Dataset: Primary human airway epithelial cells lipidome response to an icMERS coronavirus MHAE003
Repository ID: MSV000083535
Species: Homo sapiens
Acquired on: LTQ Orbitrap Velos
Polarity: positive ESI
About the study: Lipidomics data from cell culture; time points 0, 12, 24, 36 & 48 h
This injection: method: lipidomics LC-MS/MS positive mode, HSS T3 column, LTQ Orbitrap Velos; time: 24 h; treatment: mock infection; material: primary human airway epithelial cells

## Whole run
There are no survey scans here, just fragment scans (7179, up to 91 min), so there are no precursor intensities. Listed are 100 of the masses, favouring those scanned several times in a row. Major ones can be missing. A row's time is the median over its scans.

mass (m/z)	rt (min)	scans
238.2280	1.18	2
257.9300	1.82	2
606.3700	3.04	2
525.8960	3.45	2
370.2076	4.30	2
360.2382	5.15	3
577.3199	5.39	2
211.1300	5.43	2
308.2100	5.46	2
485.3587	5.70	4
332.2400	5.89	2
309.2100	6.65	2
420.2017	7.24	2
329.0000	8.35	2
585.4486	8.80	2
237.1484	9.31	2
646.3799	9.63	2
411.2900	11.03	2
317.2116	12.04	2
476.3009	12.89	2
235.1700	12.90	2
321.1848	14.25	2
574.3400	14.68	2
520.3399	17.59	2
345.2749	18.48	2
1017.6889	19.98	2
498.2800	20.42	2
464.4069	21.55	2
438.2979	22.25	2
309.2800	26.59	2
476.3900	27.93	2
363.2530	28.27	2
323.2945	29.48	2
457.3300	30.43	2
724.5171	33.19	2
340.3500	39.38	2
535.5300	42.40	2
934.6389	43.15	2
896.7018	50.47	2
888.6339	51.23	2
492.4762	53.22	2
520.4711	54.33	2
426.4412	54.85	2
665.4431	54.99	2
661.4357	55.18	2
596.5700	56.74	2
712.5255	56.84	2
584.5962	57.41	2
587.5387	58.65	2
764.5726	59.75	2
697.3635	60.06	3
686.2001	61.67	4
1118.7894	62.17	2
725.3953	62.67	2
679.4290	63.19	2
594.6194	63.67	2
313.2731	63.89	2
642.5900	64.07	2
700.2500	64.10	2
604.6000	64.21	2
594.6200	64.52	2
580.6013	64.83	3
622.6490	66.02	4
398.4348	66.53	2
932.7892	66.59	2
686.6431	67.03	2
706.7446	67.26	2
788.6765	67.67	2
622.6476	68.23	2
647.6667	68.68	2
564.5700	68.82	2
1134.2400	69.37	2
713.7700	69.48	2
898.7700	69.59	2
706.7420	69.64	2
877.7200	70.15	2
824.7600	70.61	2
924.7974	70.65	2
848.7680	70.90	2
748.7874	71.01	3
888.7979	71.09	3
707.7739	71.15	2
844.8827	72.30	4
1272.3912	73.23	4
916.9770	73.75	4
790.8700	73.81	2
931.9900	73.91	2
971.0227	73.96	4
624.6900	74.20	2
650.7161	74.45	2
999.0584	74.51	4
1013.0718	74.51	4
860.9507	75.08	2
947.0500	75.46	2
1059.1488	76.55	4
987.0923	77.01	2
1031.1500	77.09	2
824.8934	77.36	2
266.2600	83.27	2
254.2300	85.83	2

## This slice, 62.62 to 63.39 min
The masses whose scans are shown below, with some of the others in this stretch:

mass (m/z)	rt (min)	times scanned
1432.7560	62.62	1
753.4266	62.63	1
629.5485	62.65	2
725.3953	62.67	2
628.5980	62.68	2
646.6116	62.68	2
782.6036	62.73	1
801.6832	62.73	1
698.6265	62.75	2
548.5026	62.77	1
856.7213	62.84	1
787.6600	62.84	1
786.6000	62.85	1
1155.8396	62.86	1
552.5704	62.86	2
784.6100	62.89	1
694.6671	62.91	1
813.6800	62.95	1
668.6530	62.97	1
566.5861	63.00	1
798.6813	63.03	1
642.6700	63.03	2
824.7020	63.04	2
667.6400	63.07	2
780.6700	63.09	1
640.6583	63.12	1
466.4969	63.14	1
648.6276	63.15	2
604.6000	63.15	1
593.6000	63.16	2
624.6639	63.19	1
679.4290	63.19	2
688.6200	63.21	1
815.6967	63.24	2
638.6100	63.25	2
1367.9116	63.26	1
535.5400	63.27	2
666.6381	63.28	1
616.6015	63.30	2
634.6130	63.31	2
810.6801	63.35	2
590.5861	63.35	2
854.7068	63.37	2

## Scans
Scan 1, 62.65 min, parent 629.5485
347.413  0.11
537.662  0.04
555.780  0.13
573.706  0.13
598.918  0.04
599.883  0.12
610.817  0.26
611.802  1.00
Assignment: Reads as inorganic or metal-containing ion. A better scan would help confirm this. Confidence 0.78.

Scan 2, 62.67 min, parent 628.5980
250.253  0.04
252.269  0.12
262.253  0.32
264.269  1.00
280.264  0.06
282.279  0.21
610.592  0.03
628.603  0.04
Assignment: Ion formula C42H78NO2+; adduct and structure open. Confidence 0.99. Class: Sphingolipids.
Peak assignments:
m/z 628.603 precursor
m/z 282.279 C18H36NO+
m/z 280.264 C18H34NO+
m/z 264.269 C18H34N+
m/z 262.253 C18H32N+
m/z 252.269 C17H34N+

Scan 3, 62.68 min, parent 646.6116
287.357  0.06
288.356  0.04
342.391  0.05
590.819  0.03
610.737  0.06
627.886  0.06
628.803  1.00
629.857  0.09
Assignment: Ion formula C42H80NO3+; adduct and structure open. A better scan would help confirm this. Much of the strong signal is not assigned to this ion.

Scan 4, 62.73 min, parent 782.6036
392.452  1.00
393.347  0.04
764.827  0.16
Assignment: Ion formula probably C45H85NO7P+. A better scan would help confirm this. Much of the strong signal is not assigned to this ion.

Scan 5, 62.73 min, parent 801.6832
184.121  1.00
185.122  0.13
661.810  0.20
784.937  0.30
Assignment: Ion formula probably C46H94N2O6P+. Confidence 0.57.

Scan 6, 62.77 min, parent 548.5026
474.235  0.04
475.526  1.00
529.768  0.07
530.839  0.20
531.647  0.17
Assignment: Reads as inorganic or metal-containing ion. Confidence 0.80.

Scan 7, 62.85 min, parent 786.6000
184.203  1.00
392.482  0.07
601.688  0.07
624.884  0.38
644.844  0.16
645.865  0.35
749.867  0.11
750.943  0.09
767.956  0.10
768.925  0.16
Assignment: Ion formula probably C44H85NO8P+. Much of the strong signal is not assigned to this ion.

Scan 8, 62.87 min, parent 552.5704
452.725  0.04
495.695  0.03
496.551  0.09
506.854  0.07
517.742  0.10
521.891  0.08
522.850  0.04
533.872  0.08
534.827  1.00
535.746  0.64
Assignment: Ion formula probably C36H74NO2+.

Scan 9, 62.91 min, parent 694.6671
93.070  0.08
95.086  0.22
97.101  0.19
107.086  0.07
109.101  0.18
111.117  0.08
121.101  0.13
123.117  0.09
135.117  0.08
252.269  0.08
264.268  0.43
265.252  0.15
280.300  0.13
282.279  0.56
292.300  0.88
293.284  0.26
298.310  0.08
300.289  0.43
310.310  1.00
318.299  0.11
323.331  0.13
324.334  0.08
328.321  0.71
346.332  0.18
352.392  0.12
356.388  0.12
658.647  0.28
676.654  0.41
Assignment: Likely formula C44H87NO4 ([M+H]+, ion C44H88NO4+). Confidence 0.71. Class: Sphingolipids.
Peak assignments:
m/z 658.647 C44H84NO2+ (2 H2O lost)
m/z 356.388 C23H50NO+
m/z 352.392 C24H50N+
m/z 346.332 C20H44NO3+
m/z 328.321 C20H42NO2+
m/z 323.331 C22H43O+
m/z 318.299 C18H40NO3+
m/z 310.310 C20H40NO+
m/z 300.289 C18H38NO2+
m/z 298.310 C19H40NO+
m/z 293.284 C20H37O+
m/z 292.300 C20H38N+
m/z 282.279 C18H36NO+
m/z 280.300 C19H38N+
m/z 265.252 C18H33O+
m/z 264.268 C18H34N+
m/z 252.269 C17H34N+
m/z 135.117 C10H15+
m/z 123.117 C9H15+
m/z 121.101 C9H13+
m/z 111.117 C8H15+
m/z 109.101 C8H13+
m/z 107.086 C8H11+
m/z 97.101 C7H13+
m/z 95.086 C7H11+
m/z 93.070 C7H9+

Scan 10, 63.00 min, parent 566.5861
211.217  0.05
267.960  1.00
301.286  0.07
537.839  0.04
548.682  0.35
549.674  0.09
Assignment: Ion formula probably C37H76NO2+.

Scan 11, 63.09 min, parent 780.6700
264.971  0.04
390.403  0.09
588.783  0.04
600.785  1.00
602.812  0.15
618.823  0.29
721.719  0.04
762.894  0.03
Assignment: Ion formula C47H90NO7+; adduct and structure open. A better scan would help confirm this. Much of the strong signal is not assigned to this ion.

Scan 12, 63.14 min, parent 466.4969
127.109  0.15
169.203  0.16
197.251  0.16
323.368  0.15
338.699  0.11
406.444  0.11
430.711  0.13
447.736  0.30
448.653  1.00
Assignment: Ion formula probably C31H64NO+. A better scan would help confirm this.

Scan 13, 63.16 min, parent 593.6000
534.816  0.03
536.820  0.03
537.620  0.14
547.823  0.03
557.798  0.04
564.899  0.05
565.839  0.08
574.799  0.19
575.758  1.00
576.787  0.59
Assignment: Ion formula C38H77N2O2+; adduct and structure open. A better scan would help confirm this.

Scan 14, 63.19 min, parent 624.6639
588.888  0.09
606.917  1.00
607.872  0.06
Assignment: Ion formula probably C41H86NO2+. A better scan would help confirm this.

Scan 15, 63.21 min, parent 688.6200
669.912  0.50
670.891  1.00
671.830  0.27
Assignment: Reads as inorganic or metal-containing ion. A better scan would help confirm this. Confidence 0.78.

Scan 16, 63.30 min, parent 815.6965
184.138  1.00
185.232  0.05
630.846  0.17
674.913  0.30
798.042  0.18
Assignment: Ion formula probably C47H96N2O6P+. Confidence 0.51.

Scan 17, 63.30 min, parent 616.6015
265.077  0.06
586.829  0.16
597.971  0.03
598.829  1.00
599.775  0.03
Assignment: Ion formula C41H78NO2+; adduct and structure open. A better scan would help confirm this. Much of the strong signal is not assigned to this ion.

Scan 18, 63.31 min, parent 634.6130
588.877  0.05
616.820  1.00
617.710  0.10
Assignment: Reads as inorganic or metal-containing ion. Confidence 0.80.

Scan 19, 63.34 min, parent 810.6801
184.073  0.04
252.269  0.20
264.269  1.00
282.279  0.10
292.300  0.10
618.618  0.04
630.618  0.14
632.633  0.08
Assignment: Fragments are those of a hexosylceramide. Mass fits HexCer 18:1;O2/24:1, C48H91NO8, as [M+H]+.
Peak assignments:
m/z 632.633 C42H82NO2+ (C6H10O6 lost)
m/z 630.618 C42H80NO2+ (C6H12O6 lost)
m/z 292.300 C20H38N+
m/z 282.279 C18H36NO+
m/z 264.269 C18H34N+
m/z 252.269 C17H34N+

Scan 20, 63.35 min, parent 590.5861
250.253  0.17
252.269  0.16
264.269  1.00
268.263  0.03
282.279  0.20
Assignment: The fragments point to ceramide: Cer 18:1;O2/21:0, C39H77NO3, [M+H-H2O]+.
Peak assignments:
m/z 282.279 C18H36NO+
m/z 264.269 C18H34N+
m/z 252.269 C17H34N+
m/z 250.253 C17H32N+

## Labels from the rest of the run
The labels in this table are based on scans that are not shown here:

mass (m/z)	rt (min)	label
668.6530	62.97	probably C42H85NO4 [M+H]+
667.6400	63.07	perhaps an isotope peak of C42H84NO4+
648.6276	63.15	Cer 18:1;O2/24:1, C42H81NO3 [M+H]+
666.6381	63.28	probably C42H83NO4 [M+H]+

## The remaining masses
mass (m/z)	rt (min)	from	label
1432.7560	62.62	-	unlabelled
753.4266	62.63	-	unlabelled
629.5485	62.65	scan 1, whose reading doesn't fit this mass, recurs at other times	unlabelled (perhaps background, or a peak's tail)
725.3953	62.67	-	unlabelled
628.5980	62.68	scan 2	C42H78NO2+
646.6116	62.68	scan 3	probably C42H80NO3+ (the spectrum may be mixed)
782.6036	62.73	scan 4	tentatively C45H85NO7P+ (the spectrum may be mixed)
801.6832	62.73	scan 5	tentatively C46H94N2O6P+
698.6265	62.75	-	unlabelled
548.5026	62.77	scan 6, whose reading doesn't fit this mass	unlabelled
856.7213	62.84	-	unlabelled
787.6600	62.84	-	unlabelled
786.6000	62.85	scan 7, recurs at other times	tentatively C44H85NO8P+ (the spectrum may be mixed) (perhaps background, or a peak's tail)
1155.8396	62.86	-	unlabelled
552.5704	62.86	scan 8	tentatively C36H74NO2+
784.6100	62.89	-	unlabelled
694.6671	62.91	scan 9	probably C44H87NO4 [M+H]+
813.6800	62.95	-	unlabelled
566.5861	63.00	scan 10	tentatively C37H76NO2+
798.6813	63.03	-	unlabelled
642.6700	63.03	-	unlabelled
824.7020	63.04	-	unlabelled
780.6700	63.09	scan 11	probably C47H90NO7+ (the spectrum may be mixed)
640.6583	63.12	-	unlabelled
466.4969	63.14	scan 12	tentatively C31H64NO+
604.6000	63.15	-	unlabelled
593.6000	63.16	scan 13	probably C38H77N2O2+
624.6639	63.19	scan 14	tentatively C41H86NO2+
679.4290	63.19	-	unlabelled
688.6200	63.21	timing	probably [M+Na]+ of the molecule that gives 666.6381 (C42H83NO4)
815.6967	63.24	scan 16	tentatively C47H96N2O6P+
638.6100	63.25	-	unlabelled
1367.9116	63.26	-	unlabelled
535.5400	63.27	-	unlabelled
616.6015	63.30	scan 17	probably C41H78NO2+ (the spectrum may be mixed)
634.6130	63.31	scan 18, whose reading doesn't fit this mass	unlabelled
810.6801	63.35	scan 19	HexCer 18:1;O2/24:1, C48H91NO8 [M+H]+
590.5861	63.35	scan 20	Cer 18:1;O2/21:0, C39H77NO3 [M+H-H2O]+
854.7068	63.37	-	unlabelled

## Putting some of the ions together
- At 63.28 min, 2 masses probably come from one molecule, C42H83NO4: 666.6381 [M+H]+ and 688.6200 [M+Na]+.